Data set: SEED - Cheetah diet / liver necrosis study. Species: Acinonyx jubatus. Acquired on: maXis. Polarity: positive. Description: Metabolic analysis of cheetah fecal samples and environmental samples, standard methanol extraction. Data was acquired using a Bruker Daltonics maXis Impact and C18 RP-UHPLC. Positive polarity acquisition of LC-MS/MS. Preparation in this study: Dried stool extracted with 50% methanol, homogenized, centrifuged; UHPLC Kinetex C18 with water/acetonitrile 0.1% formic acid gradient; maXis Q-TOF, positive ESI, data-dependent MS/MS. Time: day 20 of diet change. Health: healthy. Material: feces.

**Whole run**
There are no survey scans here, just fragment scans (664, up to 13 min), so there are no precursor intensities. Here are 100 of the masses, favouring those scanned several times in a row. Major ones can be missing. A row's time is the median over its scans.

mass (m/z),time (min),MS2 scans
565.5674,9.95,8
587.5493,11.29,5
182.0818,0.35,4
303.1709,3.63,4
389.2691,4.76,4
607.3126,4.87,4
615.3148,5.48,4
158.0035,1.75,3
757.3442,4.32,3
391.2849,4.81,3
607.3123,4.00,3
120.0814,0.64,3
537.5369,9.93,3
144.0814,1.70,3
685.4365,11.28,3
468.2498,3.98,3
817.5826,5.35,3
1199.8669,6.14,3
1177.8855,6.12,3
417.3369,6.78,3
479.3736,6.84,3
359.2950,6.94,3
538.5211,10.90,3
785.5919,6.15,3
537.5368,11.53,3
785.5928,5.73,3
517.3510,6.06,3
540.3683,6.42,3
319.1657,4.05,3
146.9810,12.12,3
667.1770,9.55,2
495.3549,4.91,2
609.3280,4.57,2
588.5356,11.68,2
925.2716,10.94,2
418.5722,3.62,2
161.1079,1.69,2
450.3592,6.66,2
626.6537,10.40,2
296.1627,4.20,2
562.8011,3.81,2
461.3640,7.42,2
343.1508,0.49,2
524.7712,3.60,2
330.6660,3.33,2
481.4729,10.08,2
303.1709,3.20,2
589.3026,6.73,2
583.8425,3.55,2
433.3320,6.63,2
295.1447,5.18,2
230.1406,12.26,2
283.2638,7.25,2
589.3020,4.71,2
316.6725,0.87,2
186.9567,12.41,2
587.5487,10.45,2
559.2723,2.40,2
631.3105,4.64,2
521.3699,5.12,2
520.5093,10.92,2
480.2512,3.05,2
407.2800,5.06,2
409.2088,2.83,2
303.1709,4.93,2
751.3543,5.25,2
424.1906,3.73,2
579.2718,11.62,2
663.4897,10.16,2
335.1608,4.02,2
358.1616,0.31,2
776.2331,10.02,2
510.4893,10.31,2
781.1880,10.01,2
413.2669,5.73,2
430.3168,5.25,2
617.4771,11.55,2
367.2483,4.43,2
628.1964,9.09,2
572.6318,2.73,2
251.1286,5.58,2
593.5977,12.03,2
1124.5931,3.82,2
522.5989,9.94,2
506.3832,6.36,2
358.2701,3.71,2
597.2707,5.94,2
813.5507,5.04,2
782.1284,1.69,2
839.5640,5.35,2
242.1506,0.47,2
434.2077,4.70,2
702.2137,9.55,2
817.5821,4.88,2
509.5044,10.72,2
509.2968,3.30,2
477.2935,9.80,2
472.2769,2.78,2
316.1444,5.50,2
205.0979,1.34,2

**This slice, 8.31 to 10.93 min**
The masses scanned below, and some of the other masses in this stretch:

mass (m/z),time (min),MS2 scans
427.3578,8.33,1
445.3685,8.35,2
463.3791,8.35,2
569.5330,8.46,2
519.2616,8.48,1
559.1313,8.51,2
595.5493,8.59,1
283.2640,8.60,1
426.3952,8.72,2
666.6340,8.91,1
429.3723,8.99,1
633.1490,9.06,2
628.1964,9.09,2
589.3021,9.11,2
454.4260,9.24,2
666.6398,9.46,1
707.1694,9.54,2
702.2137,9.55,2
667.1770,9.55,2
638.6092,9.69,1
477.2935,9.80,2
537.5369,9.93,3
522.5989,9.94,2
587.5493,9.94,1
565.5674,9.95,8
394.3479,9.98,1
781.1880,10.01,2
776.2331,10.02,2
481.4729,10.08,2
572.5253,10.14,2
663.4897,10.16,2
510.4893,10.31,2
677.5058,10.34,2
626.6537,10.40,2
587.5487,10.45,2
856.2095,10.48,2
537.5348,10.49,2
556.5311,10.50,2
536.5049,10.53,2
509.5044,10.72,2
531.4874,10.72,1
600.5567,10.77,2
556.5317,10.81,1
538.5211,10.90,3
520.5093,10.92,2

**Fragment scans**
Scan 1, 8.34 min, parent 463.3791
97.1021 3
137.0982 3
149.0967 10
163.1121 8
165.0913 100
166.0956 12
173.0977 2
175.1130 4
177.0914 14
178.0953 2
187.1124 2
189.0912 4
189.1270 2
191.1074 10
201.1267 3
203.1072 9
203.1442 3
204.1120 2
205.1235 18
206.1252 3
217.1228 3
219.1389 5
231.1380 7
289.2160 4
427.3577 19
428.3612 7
[M+H]+ of C29H50O4; a weak lead is Cc1c(C)c2c(c(C)c1O)CCC(C)(CCCC(C)CCCC(C)(O)CCCC(C)(C)O)O2 or something close to it. Likely class: Prenol lipids.
Peak assignments:
149.0967: C10H13O+
163.1121: C11H15O+
165.0913: C10H13O2+
175.1130: C12H15O+
177.0914: C11H13O2+
189.0912: C12H13O2+
191.1074: C12H15O2+
203.1072: C13H15O2+
205.1235: C13H17O2+
219.1389: C14H19O2+
231.1380: C15H19O2+
427.3577: C29H47O2+ (loss of 2 H2O)
Ranked candidates for C29H50O4 [M+H]+:
Cc1c(C)c2c(c(C)c1O)CCC(C)(CCCC(C)CCCC(C)(O)CCCC(C)(C)O)O2: 0.37
CC1=C(C)C(=O)C(CCC(C)(O)CCCC(C)CCCC(C)CCCC(C)(C)O)=C(C)C1=O: 0.10
Cc1c(C)c2c(c(C)c1O)CCC(C)(CCCC(C)CC(O)CC(C)CCCC(C)(C)O)O2: 0.09
Cc1c(C)c2c(c(C)c1O)CC(O)C(C)(CCCC(C)CCCC(C)CCCC(C)CO)O2 (in silico): 0.04
other: 0.40

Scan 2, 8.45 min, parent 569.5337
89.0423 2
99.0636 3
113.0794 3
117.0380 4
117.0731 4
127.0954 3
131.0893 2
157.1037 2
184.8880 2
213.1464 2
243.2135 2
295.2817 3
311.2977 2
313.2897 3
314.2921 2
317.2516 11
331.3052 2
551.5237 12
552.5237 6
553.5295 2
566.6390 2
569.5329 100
Tentative composition C39H69O2+. A better scan would help confirm this.

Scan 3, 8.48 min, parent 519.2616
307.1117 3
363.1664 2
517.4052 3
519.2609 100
Tentative composition C32H36N2NaO3+. This ion alone may not settle the call.

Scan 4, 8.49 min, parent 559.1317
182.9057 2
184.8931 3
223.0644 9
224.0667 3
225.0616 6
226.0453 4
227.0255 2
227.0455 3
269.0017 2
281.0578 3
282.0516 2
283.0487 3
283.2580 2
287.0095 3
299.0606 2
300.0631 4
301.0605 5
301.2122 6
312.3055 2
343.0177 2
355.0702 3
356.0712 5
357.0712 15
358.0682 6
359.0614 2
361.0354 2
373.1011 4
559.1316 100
Likely siloxane background ion. A better scan would help confirm this.

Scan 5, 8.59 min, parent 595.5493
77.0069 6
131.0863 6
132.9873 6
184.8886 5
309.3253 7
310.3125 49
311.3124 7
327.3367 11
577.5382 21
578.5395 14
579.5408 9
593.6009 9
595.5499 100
Losses from the precursor: H2O to 577.5382. Fragments with one fitting formula: 131.0863 C10H11+.

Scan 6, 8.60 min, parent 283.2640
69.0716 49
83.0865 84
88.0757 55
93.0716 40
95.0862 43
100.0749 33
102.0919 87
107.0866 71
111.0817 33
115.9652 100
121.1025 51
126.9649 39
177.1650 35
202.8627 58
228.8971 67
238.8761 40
Tentative composition C18H35O2+. Some main peaks are unassigned, so the spectrum may be mixed.

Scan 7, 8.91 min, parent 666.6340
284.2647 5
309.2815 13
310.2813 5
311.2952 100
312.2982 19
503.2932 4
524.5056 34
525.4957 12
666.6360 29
Tentative composition C42H84NO4+.
Peak assignments:
309.2815: C20H37O2+
311.2952: C20H39O2+
524.5056: C33H66NO3+
666.6360: precursor

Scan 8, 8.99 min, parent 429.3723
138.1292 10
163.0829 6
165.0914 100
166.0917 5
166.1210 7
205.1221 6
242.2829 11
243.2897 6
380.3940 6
Tentative composition C29H49O2+.
Peak assignments:
165.0914: C10H13O2+
205.1221: C13H17O2+

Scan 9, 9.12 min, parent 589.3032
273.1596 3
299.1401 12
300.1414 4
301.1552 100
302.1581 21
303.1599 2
Ion C33H41N4O6+, likely [M+H]+ of C33H40N4O6; structure open. Likely class: Tetrapyrroles and derivatives.
Peak assignments:
299.1401: C17H19N2O3+
301.1552: C17H21N2O3+
Ranked candidates for C33H40N4O6 [M+H]+:
CCC1=C(C)C(=Cc2[nH]c(Cc3[nH]c(C=C4NC(=O)C(CC)=C4C)c(C)c3CCC(=O)O)c(CCC(=O)O)c2C)NC1=O: 0.25
CCC1=C(C)C(=Cc2[nH]c(Cc3[nH]c(C=C4NC(=O)C(C)=C4CC)c(C)c3CCC(=O)O)c(CCC(=O)O)c2C)NC1=O: 0.20
CCC1=C(C)C(=O)N=C1Cc1[nH]c(Cc2[nH]c(CC3=NC(=O)C(C)=C3CC)c(C)c2CCC(=O)O)c(CCC(=O)O)c1C: 0.06
CCC1=C(C)C(=O)NC1=Cc1[nH]c(Cc2[nH]c(CC3=NC(=O)C(C)=C3CC)c(CCC(=O)O)c2C)c(C)c1CCC(=O)O: 0.04
other: 0.45

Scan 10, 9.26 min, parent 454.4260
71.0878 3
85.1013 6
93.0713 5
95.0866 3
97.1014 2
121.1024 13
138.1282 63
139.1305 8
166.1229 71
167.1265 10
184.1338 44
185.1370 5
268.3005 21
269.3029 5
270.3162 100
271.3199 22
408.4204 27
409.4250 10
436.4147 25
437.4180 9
[M+H]+ of C28H55NO3; a weak lead is 10-(octadecylamino)-10-oxodecanoic acid, CCCCCCCCCCCCCCCCCCNC(=O)CCCCCCCCC(=O)O or something close to it. Likely class: Fatty Acyls.
Peak assignments:
85.1013: C6H13+
121.1024: C9H13+
138.1282: C9H16N+
166.1229: C10H16NO+
184.1338: C10H18NO2+
268.3005: C18H38N+
270.3162: C18H40N+
408.4204: C27H54NO+ (loss of CH2O2)
436.4147: C28H54NO2+ (loss of H2O)

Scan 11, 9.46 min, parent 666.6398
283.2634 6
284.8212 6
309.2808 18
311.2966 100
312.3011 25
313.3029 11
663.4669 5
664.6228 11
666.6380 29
Tentative composition C42H84NO4+.
Peak assignments:
283.2634: C18H35O2+
309.2808: C20H37O2+
311.2966: C20H39O2+
666.6380: precursor

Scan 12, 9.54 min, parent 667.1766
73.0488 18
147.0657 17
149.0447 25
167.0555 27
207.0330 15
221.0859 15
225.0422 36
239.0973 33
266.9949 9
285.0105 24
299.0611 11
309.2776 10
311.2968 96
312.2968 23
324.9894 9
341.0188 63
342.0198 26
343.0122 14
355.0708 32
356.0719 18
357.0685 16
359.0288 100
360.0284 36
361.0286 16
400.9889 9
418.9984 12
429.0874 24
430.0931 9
Likely siloxane background ion.

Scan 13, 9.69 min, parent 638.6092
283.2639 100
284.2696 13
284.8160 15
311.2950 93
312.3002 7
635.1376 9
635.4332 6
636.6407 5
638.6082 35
Tentative composition C40H80NO4+.
Peak assignments:
283.2639: C18H35O2+
311.2950: C20H39O2+
638.6082: precursor

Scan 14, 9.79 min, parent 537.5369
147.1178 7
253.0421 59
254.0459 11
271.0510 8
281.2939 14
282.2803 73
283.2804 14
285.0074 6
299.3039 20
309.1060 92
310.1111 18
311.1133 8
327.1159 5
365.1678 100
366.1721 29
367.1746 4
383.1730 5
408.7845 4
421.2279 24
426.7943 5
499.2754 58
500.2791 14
The ion is C34H69N2O2+. Some main peaks are unassigned, so the spectrum may be mixed.

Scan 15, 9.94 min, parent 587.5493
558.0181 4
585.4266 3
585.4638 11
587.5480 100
The ion is C36H72N2NaO2+. This ion alone may not settle the call.

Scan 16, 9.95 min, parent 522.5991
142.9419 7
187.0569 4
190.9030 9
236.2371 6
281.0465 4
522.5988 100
Tentative composition C36H76N+.

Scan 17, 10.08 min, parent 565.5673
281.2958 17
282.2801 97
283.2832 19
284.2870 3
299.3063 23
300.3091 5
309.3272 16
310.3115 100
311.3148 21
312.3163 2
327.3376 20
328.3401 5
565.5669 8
[M+H]+ of C36H72N2O2; probably N-[2-(hexadecanoylamino)ethyl]octadecanamide, CCCCCCCCCCCCCCCCCC(=O)NCCNC(=O)CCCCCCCCCCCCCCC or a near isomer. Likely class: Fatty Acyls.
Peak assignments:
281.2958: C18H37N2+
282.2801: C18H36NO+
299.3063: C18H39N2O+
309.3272: C20H41N2+
310.3115: C20H40NO+
327.3376: C20H43N2O+
565.5669: precursor

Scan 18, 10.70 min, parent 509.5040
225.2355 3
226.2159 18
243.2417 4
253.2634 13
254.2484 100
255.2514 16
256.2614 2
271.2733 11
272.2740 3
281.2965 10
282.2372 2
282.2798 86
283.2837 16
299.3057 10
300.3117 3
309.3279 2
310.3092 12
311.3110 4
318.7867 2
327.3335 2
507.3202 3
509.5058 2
[M+H]+ of C32H64N2O2; a weak lead is N-[2-(tetradecanoylamino)ethyl]hexadecanamide, CCCCCCCCCCCCCCCC(=O)NCCNC(=O)CCCCCCCCCCCCC or something close to it. Likely class: Fatty Acyls.
Peak assignments:
226.2159: C14H28NO+
253.2634: C16H33N2+
254.2484: C16H32NO+
281.2965: C18H37N2+
282.2798: C18H36NO+
299.3057: C18H39N2O+
509.5058: precursor

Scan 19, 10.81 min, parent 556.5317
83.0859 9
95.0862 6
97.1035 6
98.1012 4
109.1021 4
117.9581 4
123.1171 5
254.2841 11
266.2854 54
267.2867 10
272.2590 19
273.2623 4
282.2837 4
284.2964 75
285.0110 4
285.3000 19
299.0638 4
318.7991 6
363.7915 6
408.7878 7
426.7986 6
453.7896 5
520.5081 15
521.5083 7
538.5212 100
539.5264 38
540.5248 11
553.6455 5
Probably Cer 34:0;O3, C34H69NO4, as [M+H]+.
Peak assignments:
83.0859: C6H11+
95.0862: C7H11+
123.1171: C9H15+
254.2841: C17H36N+
266.2854: C18H36N+
272.2590: C16H34NO2+
284.2964: C18H38NO+
520.5081: C34H66NO2+ (loss of 2 H2O)
538.5212: C34H68NO3+ (loss of H2O)

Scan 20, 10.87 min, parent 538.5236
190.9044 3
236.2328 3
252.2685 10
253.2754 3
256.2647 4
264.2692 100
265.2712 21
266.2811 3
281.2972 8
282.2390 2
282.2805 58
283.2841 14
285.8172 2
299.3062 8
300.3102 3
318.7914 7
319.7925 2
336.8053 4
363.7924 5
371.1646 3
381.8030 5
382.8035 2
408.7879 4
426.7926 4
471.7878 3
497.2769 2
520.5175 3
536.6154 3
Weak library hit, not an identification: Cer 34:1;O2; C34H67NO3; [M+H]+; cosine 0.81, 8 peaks.

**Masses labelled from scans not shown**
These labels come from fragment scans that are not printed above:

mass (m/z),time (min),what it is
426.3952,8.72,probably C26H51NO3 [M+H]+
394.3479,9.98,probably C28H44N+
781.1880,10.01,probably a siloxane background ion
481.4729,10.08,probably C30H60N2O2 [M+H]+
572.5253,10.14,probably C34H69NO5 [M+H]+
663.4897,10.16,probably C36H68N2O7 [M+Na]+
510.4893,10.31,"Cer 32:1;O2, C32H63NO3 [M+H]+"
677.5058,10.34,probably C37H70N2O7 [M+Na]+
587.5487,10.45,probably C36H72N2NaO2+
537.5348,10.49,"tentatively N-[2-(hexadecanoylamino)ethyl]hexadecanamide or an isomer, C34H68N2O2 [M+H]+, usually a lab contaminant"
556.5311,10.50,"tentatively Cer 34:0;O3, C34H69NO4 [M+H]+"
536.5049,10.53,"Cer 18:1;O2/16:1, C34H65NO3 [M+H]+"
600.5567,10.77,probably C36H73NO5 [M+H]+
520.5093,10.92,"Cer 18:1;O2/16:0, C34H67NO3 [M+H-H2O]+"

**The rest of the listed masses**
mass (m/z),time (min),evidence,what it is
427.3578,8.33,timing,probably [M+H-2H2O]+ of the molecule that gives 463.3791 (C29H50O4)
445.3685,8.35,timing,probably [M+H-H2O]+ of the molecule that gives 463.3791 (C29H50O4)
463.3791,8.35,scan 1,"tentatively Cc1c(C)c2c(c(C)c1O)CCC(C)(CCCC(C)CCCC(C)(O)CCCC(C)(C)O)O2 or an isomer, C29H50O4 [M+H]+"
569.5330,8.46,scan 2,tentatively C39H69O2+
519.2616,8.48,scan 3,tentatively C32H36N2NaO3+
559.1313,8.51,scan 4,probably a siloxane background ion
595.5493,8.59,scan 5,not assigned
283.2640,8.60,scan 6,tentatively C18H35O2+ (the spectrum may be mixed)
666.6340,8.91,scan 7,tentatively C42H84NO4+
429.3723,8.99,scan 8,tentatively C29H49O2+
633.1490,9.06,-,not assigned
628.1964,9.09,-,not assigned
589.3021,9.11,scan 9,probably C33H40N4O6 [M+H]+
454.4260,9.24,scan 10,"tentatively 10-(octadecylamino)-10-oxodecanoic acid or an isomer, C28H55NO3 [M+H]+, usually a lab contaminant"
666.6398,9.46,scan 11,tentatively C42H84NO4+
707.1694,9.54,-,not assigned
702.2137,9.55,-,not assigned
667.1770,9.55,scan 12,probably a siloxane background ion
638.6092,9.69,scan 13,tentatively C40H80NO4+
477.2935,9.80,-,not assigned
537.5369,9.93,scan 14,probably C34H69N2O2+ (the spectrum may be mixed)
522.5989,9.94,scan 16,tentatively C36H76N+
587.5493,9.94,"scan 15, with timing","probably [M+Na]+ of the molecule that gives 565.5674 (likely N-[2-(hexadecanoylamino)ethyl]octadecanamide or an isomer), usually a lab contaminant"
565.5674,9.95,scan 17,"likely N-[2-(hexadecanoylamino)ethyl]octadecanamide or an isomer, C36H72N2O2 [M+H]+, usually a lab contaminant"
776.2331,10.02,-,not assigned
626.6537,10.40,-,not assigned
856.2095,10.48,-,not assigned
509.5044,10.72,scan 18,"tentatively N-[2-(tetradecanoylamino)ethyl]hexadecanamide or an isomer, C32H64N2O2 [M+H]+, usually a lab contaminant"
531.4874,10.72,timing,"probably [M+Na]+ of the molecule that gives 509.5044 (C32H64N2O2), usually a lab contaminant"
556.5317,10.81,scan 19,"likely Cer 34:0;O3, C34H69NO4 [M+H]+"
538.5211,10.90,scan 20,not assigned

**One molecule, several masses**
- At 8.35 min, 3 masses probably come from one molecule, tentatively Cc1c(C)c2c(c(C)c1O)CCC(C)(CCCC(C)CCCC(C)(O)CCCC(C)(C)O)O2 or an isomer (C29H50O4): 463.3791 [M+H]+, 445.3685 [M+H-H2O]+ and 427.3578 [M+H-2H2O]+.
- At 9.95 min, 2 masses probably come from one molecule, likely N-[2-(hexadecanoylamino)ethyl]octadecanamide or an isomer (C36H72N2O2), usually a lab contaminant: 565.5674 [M+H]+ and 587.5493 [M+Na]+.
- At 10.72 min, 2 masses probably come from one molecule, tentatively N-[2-(tetradecanoylamino)ethyl]hexadecanamide or an isomer (C32H64N2O2), usually a lab contaminant: 509.5044 [M+H]+ and 531.4874 [M+Na]+.